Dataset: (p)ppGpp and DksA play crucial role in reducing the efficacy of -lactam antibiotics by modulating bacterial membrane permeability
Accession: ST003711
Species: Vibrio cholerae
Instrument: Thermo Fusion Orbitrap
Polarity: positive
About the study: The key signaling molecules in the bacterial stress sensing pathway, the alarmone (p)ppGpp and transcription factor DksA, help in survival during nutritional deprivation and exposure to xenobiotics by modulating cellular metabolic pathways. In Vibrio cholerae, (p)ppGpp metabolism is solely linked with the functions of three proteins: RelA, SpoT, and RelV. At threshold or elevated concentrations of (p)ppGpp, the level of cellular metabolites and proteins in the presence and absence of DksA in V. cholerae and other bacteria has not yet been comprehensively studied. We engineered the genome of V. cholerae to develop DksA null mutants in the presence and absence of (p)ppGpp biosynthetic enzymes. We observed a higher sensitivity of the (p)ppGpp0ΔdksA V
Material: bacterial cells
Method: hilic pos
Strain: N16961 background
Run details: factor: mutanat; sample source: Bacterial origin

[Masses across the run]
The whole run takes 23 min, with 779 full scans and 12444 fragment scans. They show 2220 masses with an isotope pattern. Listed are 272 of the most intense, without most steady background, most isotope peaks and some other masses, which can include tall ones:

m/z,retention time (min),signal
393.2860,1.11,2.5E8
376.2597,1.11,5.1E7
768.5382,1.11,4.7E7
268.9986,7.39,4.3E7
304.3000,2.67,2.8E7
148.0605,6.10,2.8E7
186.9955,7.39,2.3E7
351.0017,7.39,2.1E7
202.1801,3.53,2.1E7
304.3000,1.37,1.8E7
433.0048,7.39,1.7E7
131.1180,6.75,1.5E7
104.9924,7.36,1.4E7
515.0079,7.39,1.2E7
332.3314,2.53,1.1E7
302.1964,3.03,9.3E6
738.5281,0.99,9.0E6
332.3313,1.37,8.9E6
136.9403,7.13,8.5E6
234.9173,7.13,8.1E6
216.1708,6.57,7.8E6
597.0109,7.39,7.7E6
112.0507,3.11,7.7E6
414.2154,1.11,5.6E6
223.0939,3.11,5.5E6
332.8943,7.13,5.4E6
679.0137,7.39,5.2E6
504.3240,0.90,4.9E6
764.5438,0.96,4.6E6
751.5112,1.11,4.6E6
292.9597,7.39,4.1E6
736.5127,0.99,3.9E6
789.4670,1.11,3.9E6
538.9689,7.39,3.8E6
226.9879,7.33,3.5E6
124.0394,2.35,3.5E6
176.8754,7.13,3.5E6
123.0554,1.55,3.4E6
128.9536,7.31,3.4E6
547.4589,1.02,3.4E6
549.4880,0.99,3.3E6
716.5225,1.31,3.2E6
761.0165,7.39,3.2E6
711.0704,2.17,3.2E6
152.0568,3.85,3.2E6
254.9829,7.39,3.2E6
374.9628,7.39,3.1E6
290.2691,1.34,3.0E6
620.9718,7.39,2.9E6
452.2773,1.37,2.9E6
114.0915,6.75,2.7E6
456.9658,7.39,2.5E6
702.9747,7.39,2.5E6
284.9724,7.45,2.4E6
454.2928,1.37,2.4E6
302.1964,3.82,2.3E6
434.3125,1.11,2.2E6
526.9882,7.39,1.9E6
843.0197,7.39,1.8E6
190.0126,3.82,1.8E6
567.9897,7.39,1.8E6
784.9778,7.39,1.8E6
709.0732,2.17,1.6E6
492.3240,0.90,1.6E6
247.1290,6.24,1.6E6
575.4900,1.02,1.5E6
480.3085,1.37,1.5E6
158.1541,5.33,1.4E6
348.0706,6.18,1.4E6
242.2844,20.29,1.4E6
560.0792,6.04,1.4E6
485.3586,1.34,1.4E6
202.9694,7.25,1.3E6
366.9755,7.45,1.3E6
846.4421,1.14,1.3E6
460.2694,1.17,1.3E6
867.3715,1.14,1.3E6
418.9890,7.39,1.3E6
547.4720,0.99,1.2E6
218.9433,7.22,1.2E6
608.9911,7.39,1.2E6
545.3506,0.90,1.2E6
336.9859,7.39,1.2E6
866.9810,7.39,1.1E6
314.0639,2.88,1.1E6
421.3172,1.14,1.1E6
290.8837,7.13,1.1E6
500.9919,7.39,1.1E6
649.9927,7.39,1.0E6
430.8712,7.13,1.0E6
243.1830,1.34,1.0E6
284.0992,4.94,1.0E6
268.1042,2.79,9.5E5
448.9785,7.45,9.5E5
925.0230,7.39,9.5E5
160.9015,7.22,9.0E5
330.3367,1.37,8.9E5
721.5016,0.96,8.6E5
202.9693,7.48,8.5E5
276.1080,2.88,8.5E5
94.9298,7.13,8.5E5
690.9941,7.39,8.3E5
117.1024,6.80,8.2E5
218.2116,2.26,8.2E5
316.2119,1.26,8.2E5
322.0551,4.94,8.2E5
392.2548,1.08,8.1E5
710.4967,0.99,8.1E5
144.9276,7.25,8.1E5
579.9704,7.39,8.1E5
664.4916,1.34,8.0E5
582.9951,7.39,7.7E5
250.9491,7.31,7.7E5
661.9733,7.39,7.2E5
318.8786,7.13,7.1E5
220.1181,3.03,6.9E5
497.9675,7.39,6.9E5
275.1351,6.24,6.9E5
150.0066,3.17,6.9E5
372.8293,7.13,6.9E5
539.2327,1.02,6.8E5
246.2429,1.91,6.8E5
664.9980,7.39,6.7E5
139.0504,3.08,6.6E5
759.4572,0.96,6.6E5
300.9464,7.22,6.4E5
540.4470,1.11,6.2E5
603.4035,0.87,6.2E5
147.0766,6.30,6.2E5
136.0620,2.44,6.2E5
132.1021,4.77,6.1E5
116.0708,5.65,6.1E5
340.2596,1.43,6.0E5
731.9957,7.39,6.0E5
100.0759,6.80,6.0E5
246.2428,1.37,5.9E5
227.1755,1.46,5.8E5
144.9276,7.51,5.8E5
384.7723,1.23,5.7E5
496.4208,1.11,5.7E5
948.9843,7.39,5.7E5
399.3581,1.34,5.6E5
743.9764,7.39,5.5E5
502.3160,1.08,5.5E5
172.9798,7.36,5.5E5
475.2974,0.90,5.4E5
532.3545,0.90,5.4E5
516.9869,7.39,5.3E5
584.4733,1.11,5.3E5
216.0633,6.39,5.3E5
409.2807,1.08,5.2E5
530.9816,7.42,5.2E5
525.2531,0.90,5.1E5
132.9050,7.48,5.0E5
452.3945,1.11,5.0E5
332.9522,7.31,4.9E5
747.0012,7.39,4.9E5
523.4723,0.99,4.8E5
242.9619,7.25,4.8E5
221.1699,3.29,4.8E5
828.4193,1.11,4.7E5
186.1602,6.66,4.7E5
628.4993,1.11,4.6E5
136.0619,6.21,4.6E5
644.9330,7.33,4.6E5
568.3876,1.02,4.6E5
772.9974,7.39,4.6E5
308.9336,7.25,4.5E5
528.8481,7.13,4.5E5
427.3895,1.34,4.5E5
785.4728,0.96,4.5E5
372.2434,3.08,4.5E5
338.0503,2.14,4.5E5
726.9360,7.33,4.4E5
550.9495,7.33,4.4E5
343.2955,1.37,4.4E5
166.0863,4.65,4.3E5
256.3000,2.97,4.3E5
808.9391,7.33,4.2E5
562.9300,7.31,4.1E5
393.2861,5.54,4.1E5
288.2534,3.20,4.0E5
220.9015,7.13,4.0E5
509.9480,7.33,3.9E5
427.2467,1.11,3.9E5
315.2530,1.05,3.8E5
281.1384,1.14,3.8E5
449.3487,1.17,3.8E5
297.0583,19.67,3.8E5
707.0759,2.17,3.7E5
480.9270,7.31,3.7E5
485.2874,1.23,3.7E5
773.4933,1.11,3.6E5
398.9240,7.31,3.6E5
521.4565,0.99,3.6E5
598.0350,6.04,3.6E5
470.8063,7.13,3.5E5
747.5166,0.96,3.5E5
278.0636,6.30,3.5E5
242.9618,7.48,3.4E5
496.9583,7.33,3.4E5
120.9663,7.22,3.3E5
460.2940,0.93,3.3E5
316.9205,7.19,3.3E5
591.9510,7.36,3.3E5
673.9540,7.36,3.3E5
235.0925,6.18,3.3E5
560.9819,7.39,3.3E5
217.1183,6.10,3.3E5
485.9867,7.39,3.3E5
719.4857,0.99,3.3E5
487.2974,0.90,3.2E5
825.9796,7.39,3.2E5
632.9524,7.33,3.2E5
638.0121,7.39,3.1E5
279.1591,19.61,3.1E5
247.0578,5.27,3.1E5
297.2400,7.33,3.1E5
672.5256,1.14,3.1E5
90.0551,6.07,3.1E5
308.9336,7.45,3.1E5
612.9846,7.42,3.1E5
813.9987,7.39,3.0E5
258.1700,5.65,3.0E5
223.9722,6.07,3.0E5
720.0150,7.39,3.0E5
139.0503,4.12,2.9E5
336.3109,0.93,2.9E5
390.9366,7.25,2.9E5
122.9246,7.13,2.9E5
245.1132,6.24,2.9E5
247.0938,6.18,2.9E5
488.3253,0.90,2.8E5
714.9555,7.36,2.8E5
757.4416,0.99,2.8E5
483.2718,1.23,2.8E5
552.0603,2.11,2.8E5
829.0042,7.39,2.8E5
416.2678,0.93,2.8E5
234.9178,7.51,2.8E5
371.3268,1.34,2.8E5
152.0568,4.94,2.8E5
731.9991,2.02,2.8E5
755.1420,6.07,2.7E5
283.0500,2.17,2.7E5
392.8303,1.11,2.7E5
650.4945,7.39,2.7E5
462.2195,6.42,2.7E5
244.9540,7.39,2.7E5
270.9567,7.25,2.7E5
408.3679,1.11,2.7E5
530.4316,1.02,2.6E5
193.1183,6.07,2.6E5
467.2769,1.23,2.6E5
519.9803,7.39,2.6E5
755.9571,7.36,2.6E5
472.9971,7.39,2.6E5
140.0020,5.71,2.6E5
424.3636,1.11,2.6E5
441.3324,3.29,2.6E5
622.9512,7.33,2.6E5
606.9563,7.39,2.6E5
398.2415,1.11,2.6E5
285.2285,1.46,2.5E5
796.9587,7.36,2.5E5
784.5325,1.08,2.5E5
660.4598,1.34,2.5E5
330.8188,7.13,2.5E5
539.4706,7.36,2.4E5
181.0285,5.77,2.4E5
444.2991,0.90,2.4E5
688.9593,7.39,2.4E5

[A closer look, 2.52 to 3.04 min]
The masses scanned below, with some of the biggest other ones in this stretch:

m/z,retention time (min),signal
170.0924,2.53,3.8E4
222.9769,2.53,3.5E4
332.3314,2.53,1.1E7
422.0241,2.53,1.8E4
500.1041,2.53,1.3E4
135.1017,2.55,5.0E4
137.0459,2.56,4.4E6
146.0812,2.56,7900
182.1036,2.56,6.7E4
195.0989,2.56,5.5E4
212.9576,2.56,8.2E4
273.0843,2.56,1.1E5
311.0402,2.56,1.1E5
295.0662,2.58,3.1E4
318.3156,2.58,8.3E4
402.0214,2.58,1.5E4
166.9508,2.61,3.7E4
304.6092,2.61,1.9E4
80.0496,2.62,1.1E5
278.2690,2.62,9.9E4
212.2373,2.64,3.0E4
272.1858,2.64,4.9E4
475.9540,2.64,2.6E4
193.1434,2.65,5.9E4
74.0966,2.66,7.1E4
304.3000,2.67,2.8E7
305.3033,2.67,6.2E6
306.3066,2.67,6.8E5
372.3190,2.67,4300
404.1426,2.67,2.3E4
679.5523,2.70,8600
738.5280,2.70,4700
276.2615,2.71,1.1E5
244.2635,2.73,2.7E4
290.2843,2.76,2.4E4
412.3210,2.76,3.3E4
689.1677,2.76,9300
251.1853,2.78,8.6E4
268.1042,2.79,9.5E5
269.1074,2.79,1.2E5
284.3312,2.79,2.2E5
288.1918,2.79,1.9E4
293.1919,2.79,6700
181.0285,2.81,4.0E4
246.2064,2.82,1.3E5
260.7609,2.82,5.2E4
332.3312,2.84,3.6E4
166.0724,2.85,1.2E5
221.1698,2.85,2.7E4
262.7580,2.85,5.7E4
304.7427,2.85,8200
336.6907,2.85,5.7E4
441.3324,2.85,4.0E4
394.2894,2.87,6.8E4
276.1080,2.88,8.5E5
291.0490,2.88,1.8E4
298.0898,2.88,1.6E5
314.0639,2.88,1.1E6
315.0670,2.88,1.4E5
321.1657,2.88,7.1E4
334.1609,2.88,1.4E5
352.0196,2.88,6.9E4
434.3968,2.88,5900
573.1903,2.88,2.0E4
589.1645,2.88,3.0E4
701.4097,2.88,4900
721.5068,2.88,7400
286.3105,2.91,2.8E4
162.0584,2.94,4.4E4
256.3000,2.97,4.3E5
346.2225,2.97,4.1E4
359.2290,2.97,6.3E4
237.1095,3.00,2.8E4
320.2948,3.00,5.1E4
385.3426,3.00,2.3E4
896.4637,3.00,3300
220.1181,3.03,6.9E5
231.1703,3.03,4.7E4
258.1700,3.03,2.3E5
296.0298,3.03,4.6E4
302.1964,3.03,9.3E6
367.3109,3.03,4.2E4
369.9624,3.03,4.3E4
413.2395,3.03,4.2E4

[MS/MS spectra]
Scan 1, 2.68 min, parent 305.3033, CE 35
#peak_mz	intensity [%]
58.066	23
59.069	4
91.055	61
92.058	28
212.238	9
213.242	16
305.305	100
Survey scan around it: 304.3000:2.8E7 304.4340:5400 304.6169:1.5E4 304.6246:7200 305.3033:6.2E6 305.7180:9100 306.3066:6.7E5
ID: Benzododecinium, CCCCCCCCCCCC[N+](C)(C)Cc1ccccc1 or a close isomer (C21H38N, [M]+). Class: Benzene and substituted derivatives. What was isolated is the M+1 isotope of that ion.

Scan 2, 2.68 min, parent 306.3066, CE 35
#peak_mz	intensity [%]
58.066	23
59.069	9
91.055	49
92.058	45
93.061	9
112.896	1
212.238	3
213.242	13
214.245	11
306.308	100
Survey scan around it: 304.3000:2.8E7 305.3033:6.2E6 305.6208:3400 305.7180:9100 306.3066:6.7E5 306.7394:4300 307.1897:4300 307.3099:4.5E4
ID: Best ion formula, uncertain: C21H38N+. What was isolated is the M+2 isotope of that ion.

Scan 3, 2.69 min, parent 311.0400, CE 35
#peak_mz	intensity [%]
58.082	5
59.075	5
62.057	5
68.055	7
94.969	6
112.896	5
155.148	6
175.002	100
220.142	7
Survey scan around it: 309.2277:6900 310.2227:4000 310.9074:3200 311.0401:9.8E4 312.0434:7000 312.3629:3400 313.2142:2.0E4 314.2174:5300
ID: Best ion formula, uncertain: C10H8KN8O2+. This ion alone may not settle the call.

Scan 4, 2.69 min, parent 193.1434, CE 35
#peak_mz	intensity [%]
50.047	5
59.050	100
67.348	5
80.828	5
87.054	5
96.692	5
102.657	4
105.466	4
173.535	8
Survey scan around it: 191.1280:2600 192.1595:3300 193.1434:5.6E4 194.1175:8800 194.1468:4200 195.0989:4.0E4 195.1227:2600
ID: Ion C9H21O4+, likely [M+H]+ of C9H20O4; structure open. Class: Organooxygen compounds. A better scan would help confirm this.
Structure candidates for C9H20O4 [M+H]+, most likely first: 2-[2-(2-hydroxypropoxy)propoxy]propan-1-ol, CC(O)COC(C)COC(C)CO (0.17); 1-[2-(2-hydroxypropoxy)propoxy]propan-2-ol, CC(O)COCC(C)OCC(C)O (0.09); 3-[3-(3-hydroxypropoxy)propoxy]propan-1-ol, OCCCOCCCOCCCO (0.06); not listed (0.68)

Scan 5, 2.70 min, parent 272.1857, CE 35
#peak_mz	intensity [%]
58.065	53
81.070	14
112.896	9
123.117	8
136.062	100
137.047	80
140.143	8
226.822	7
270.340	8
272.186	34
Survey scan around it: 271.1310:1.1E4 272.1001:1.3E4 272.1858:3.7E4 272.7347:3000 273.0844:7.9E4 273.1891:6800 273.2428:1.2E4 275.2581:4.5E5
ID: Best ion formula, uncertain: C14H26NO4+.

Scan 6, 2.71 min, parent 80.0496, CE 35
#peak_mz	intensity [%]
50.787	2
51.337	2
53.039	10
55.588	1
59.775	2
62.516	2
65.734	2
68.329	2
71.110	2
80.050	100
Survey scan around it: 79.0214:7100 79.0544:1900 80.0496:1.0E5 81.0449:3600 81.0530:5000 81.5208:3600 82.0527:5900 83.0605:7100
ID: Neutral losses: HCN to 53.039. The ion is C5H6N+. A better scan would help confirm this.

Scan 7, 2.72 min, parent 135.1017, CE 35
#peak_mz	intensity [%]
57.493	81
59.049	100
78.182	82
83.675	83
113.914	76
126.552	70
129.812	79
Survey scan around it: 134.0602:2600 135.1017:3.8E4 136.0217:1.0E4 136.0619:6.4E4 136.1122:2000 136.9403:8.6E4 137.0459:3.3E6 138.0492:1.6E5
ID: The ion is C6H15O3+. A better scan would help confirm this. Much of the strong signal is not assigned to this ion.

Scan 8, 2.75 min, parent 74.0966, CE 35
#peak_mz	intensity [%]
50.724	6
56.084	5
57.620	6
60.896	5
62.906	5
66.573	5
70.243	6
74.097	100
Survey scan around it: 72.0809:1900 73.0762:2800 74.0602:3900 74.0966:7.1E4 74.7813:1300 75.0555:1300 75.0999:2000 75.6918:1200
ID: Best ion formula, uncertain: C4H12N+.

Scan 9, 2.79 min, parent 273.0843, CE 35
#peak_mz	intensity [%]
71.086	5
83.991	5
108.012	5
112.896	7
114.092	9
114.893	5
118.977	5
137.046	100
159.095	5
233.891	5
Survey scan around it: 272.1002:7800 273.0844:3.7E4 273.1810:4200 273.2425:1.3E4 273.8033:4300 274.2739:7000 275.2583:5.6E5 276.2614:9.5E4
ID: Comes out with scan 3, and together they fit one molecule, C10H8N8O2, as [M+K]+ there and [M+H]+ here. That would make the ion C10H9N8O2+.

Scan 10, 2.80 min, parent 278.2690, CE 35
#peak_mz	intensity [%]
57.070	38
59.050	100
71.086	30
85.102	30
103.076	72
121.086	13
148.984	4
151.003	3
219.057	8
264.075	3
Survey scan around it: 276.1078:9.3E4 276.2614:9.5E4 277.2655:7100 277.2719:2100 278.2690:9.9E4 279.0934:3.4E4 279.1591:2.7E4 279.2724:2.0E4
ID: [M+NH4]+ of C15H32O3; a weak lead is 1-[2-(2-methoxyethoxy)ethoxy]decane, CCCCCCCCCCOCCOCCOC or something close to it. Class: Organooxygen compounds.

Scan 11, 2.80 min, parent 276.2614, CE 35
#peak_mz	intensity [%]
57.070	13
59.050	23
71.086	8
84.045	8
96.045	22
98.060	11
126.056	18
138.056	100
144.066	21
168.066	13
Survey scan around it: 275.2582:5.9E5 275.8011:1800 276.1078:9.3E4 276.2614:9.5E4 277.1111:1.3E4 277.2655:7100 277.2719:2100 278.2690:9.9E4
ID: The ion is C16H35O3+. What was isolated is the M+1 isotope of that ion. The spectrum may be mixed.

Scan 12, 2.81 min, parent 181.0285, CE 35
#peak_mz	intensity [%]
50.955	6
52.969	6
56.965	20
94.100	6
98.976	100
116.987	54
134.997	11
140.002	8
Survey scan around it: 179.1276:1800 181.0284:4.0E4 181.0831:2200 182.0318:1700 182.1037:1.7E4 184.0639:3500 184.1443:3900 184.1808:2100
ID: Reads as inorganic or metal-containing ion.

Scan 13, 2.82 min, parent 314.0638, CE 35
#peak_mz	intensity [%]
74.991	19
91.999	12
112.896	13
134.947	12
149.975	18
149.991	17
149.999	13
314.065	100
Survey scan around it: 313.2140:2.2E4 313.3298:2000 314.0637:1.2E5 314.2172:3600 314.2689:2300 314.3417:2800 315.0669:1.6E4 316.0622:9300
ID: The ion is C11H17KNO7+. This ion alone may not settle the call.

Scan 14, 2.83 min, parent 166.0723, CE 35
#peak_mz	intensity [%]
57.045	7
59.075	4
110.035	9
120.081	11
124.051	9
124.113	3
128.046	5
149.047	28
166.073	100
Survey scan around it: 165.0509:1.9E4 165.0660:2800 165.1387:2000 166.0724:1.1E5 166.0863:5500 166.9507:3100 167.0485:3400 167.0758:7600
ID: Ion C6H8N5O+, likely [M+H]+ of C6H7N5O; structure open.
Structure candidates for C6H7N5O [M+H]+, most likely first: 7-MeG, Cn1cnc2nc(N)nc(O)c21 (0.37); 9-Methylguanine, Cn1cnc2c(O)nc(N)nc21 (0.11); 1-Methylguanine, Cn1c(N)nc2nc[nH]c2c1=O (0.03); not listed (0.49)

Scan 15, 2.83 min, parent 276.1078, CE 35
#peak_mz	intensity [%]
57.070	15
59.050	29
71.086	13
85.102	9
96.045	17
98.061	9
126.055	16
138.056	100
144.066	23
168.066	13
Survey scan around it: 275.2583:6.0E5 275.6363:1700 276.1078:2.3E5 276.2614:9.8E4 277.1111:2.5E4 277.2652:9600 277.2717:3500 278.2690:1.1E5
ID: Comes out with scan 13, and the two masses fit one molecule, C11H17NO7, as [M+K]+ there and [M+H]+ here. From this scan alone: Neutral losses: C5H8O4 to 144.066, C6H12O6 to 96.045. [M+H-H2O]+ of C11H19NO8, probably N-Acetylmuramic Acid, CC(=O)NC1C(O)OC(CO)C(O)C1OC(C)C(=O)O.
Structure candidates, most likely first: N-Acetylmuramic Acid, CC(=O)NC1C(O)OC(CO)C(O)C1OC(C)C(=O)O as [M+H-H2O]+ (0.87); CC(=O)NC1C2COC(O2)C(O)C1OC(C)C(=O)O as [M+H]+ (0.03); not listed (0.10)

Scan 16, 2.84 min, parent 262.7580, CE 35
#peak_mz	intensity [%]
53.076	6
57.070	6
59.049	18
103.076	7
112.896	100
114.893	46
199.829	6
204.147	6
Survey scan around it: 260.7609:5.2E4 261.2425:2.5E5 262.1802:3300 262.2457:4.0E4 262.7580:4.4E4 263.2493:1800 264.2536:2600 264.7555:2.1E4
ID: Reads as inorganic or metal-containing ion. A better scan would help confirm this. The spectrum may be mixed.

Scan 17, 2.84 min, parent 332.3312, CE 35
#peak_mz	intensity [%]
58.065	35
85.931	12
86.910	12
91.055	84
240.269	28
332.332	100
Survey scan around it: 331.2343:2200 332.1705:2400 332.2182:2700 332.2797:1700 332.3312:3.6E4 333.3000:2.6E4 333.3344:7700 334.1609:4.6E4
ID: [M]+ of C23H42N; probably Benzyl-dimethyl-tetradecylammonium, CCCCCCCCCCCCCC[N+](C)(C)Cc1ccccc1 or a near isomer.

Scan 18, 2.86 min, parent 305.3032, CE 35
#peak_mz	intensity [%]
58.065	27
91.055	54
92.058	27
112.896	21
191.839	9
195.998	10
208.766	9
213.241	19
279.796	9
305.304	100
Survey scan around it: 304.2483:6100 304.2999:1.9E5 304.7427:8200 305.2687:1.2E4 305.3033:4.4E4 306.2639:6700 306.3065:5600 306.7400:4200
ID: The ion is C21H38N+. What was isolated is the M+1 isotope of that ion.

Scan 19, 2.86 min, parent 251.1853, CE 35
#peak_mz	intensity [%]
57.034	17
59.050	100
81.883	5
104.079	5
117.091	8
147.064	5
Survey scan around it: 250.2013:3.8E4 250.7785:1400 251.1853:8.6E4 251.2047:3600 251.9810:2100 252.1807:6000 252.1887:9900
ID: [M+H]+ of C12H26O5; a weak lead is Tetrapropylene glycol, CC(O)COC(C)COC(C)COC(C)CO or something close to it. Class: Organooxygen compounds.
Structure candidates for C12H26O5 [M+H]+, most likely first: Tetrapropylene glycol, CC(O)COC(C)COC(C)COC(C)CO (0.38); CC(O)COCC(C)OC(C)COCC(C)O (0.07); 1-[2-[2-(2-hydroxypropoxy)propoxy]propoxy]propan-2-ol, CC(O)COCC(C)OCC(C)OCC(C)O (0.06); 3-[3-[3-(3-hydroxypropoxy)propoxy]propoxy]propan-1-ol, OCCCOCCCOCCCOCCCO (0.04); not listed (0.45)

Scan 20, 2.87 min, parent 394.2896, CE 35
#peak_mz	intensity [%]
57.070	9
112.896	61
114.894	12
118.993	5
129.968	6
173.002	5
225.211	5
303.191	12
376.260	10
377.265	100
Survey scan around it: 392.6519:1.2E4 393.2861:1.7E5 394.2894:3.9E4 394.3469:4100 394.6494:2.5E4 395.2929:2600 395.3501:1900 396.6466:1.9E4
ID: Neutral losses: NH3 to 377.265. Best ion formula, uncertain: C21H37N4O3+. What was isolated is the M+1 isotope of that ion.

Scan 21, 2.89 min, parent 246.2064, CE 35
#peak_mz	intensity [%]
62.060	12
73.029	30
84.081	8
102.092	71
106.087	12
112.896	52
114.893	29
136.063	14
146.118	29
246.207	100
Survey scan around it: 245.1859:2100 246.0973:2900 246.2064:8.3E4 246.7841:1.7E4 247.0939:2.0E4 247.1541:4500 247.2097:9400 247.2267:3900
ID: Ion C13H28NO3+, likely [M+H]+ of C13H27NO3; structure open.
Structure candidates for C13H27NO3 [M+H]+, most likely first: CC1(C)CC(O)CC(C)(C)N1CCOCCO (in silico) (0.14); CC1(C)CC(OCCO)CC(C)(C)N1CCO (0.06); CC1(C)CC(O)CC(C)(C)N1C(C)(O)CCO (0.04); not listed (0.76)

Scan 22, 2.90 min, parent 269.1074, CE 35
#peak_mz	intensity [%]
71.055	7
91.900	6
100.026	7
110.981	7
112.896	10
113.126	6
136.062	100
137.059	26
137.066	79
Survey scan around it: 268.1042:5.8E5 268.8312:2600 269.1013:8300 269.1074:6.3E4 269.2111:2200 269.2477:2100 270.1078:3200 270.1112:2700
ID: Neutral losses: C5H8O4 to 137.066. The ion is C10H14N5O4+. What was isolated is the M+1 isotope of that ion.

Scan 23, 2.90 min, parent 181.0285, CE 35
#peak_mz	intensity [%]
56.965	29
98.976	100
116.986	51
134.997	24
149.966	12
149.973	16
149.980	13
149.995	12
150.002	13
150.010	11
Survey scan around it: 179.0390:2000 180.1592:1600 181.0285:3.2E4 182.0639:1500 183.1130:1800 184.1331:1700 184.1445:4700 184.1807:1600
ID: Reads as inorganic or metal-containing ion.

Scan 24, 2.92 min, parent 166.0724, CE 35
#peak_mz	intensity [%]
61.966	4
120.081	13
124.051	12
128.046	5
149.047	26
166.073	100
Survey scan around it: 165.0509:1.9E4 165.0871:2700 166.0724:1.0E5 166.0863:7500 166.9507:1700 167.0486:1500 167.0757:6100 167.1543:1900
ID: Neutral losses: NH3 to 149.047. [M+H]+ of C6H7N5O; a weak lead is 7-MeG, Cn1cnc2nc(N)nc(O)c21 or something close to it.
Structure candidates for C6H7N5O [M+H]+, most likely first: 7-MeG, Cn1cnc2nc(N)nc(O)c21 (0.43); 9-Methylguanine, Cn1cnc2c(O)nc(N)nc21 (0.24); 1-Methylguanine, Cn1c(N)nc2nc[nH]c2c1=O (0.04); not listed (0.29)

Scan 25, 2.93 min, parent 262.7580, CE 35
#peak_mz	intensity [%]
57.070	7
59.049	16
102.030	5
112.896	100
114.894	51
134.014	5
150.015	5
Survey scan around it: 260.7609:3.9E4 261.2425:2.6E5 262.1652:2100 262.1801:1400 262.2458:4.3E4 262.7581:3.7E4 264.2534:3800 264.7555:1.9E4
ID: Reads as inorganic or metal-containing ion. A better scan would help confirm this. The spectrum may be mixed.

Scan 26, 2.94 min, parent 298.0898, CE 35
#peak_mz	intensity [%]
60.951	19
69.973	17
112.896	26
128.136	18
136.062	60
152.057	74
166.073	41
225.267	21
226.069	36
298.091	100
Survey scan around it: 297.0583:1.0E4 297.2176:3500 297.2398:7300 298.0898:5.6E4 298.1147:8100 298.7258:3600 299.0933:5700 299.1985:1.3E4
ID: Comes out with scan 13, and the two masses fit one molecule, C11H17NO7, as [M+K]+ there and [M+Na]+ here. The ion is then C11H17NNaO7+.

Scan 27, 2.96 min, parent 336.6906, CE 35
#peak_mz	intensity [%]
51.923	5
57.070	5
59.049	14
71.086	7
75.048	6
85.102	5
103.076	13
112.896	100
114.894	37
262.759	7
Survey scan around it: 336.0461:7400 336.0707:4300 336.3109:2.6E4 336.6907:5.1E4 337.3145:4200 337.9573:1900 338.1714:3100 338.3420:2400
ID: Reads as inorganic or metal-containing ion.

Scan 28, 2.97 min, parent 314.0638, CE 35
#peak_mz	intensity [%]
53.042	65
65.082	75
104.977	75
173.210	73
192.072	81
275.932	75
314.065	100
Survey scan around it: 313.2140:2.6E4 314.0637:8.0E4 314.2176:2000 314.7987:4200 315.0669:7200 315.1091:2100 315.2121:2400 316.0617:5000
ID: Best ion formula, uncertain: C11H17KNO7+. This ion alone may not settle the call. Much of the strong signal is not assigned to this ion.

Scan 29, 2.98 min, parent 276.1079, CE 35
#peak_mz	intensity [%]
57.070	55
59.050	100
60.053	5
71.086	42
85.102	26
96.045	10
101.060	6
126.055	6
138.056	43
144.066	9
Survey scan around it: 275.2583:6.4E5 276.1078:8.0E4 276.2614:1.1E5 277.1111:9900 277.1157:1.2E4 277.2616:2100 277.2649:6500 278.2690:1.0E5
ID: Elutes with scan 13, and together they fit one molecule, C11H17NO7, as [M+K]+ there and [M+H]+ here. So this ion is probably C11H18NO7+.
Structure candidates, most likely first: CC(O)=NC1C2OCC(O2)C(O)C1OC(C)C(=O)O as [M+H]+ (0.24); N-Acetylmuramic Acid, CC(=O)NC1C(O)OC(CO)C(O)C1OC(C)C(=O)O as [M+H-H2O]+ (0.21); C=CC(=O)N(C(C)=O)C1C(O)OC(CO)C(O)C1O as [M+H]+ (0.04); not listed (0.51)

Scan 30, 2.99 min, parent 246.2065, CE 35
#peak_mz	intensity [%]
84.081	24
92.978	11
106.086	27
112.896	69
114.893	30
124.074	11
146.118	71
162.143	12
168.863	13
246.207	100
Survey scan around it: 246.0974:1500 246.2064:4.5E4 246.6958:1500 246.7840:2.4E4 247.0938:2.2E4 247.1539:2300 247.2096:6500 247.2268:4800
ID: Ion C13H28NO3+, likely [M+H]+ of C13H27NO3; structure open.

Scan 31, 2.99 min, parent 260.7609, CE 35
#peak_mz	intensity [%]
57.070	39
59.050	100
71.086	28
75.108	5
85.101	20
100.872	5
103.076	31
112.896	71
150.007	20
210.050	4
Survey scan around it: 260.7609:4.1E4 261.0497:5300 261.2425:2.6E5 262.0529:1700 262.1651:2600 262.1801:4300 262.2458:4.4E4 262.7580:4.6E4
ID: Unknown. The spectrum may be mixed.

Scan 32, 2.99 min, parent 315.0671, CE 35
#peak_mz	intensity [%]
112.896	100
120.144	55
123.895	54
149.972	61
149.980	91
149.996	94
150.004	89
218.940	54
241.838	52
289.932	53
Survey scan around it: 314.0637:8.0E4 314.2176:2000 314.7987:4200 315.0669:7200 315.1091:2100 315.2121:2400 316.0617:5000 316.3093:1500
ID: Reads as inorganic or metal-containing ion. The spectrum may be mixed.

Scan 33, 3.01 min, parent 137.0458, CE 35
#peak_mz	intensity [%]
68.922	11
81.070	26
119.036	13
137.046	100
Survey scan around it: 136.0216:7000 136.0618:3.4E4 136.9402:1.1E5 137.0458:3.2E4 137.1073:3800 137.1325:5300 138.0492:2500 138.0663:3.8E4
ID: Neutral losses: H2O to 119.036. Ion C5H5N4O+, likely [M+H]+ of C5H4N4O; structure open. The spectrum may be mixed.

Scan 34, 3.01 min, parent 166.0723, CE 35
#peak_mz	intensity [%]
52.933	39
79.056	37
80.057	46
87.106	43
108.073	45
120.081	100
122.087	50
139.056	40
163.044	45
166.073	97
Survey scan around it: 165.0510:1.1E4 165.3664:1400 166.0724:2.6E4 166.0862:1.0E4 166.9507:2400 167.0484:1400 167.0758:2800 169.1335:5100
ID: The ion is C6H8N5O+. A better scan would help confirm this. Much of the strong signal is not assigned to this ion.

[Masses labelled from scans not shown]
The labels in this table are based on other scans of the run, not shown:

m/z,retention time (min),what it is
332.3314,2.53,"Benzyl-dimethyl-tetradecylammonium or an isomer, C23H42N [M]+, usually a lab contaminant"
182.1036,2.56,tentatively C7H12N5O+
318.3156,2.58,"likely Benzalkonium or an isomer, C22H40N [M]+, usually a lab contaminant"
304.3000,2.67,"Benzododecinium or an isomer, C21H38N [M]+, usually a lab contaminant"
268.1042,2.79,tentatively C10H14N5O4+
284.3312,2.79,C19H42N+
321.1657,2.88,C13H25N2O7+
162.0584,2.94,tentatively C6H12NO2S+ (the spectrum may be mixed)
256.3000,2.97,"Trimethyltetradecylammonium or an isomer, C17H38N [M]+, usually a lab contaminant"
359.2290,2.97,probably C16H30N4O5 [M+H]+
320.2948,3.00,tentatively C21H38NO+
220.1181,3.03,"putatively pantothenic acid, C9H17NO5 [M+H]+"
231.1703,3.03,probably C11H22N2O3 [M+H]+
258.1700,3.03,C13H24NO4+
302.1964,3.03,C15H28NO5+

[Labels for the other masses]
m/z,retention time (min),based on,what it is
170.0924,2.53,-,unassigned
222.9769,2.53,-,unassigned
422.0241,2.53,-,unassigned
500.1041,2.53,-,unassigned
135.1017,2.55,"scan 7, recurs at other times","probably C6H15O3+ (the spectrum may be mixed) (perhaps background, or a peak's tail)"
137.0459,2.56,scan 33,probably C5H4N4O [M+H]+ (the spectrum may be mixed)
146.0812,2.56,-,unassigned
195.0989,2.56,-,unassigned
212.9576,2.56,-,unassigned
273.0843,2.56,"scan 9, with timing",probably [2M+H]+ of the molecule that gives 137.0459 (C5H4N4O)
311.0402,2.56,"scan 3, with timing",probably [2M+K]+ of the molecule that gives 137.0459 (C5H4N4O)
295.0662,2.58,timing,probably [2M+Na]+ of the molecule that gives 137.0459 (C5H4N4O)
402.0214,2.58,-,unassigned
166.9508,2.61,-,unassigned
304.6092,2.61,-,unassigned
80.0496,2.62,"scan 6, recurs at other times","probably C5H6N+ (perhaps background, or a peak's tail)"
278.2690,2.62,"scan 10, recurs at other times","tentatively 1-[2-(2-methoxyethoxy)ethoxy]decane or an isomer, C15H32O3 [M+NH4]+, usually a lab contaminant (perhaps background, or a peak's tail)"
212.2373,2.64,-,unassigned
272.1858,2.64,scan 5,tentatively C14H26NO4+
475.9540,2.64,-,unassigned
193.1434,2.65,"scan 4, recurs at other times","probably C9H20O4 [M+H]+ (perhaps background, or a peak's tail)"
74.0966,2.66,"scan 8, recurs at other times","tentatively C4H12N+ (perhaps background, or a peak's tail)"
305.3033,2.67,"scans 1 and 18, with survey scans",probably an isotope peak of 304.3000
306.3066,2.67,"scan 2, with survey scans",probably an isotope peak of 304.3000
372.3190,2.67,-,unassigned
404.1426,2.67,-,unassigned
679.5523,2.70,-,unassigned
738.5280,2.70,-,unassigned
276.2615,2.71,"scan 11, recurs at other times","perhaps an isotope peak of C16H35O3+ (perhaps background, or a peak's tail)"
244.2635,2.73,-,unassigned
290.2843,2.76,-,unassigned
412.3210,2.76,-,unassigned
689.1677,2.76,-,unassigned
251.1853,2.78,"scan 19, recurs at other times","tentatively Tetrapropylene glycol or an isomer, C12H26O5 [M+H]+, usually a lab contaminant (perhaps background, or a peak's tail)"
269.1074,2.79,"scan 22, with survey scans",probably an isotope peak of 268.1042
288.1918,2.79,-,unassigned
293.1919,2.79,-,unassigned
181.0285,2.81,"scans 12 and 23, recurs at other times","probably an inorganic or metal-containing ion (perhaps background, or a peak's tail)"
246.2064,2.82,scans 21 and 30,probably C13H27NO3 [M+H]+
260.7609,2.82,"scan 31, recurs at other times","unassigned (perhaps background, or a peak's tail)"
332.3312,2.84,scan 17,"likely Benzyl-dimethyl-tetradecylammonium or an isomer, C23H42N [M]+, usually a lab contaminant"
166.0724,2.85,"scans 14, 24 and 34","tentatively 7-MeG or an isomer, C6H7N5O [M+H]+"
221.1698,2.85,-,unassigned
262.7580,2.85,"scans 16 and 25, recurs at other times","probably an inorganic or metal-containing ion (perhaps background, or a peak's tail)"
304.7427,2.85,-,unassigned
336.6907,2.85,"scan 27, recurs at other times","probably an inorganic or metal-containing ion (perhaps background, or a peak's tail)"
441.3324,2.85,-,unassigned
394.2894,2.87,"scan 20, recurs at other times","perhaps an isotope peak of C21H37N4O3+ (perhaps background, or a peak's tail)"
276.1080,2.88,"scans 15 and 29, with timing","likely N-Acetylmuramic Acid, C11H19NO8 [M+H-H2O]+, though it may just be [M+H]+ of the molecule that gives 314.0639 (C11H17NO7)"
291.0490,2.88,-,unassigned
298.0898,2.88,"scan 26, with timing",probably [M+Na]+ of the molecule that gives 314.0639 (C11H17NO7)
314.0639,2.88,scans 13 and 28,"probably C11H17KNO7+, which with 298.0898, 573.1903 and 589.1645 fits [M+K]+ of C11H17NO7"
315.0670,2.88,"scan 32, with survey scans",probably an isotope peak of 314.0639
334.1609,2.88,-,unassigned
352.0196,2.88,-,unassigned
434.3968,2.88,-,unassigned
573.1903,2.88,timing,probably [2M+Na]+ of the molecule that gives 314.0639 (C11H17NO7)
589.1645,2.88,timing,probably [2M+K]+ of the molecule that gives 314.0639 (C11H17NO7)
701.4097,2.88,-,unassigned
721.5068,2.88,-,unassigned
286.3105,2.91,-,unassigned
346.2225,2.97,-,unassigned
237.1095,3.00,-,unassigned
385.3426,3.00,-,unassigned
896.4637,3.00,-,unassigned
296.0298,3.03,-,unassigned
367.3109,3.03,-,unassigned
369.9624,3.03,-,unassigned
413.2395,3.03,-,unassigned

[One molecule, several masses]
- At 2.56 min, 4 masses probably come from one molecule, C5H4N4O: 137.0459 [M+H]+, 273.0843 [2M+H]+, 295.0662 [2M+Na]+ and 311.0402 [2M+K]+.
- At 2.88 min, 4 masses probably come from one molecule, C11H17NO7: 314.0639 [M+K]+, 298.0898 [M+Na]+, 573.1903 [2M+Na]+ and 589.1645 [2M+K]+.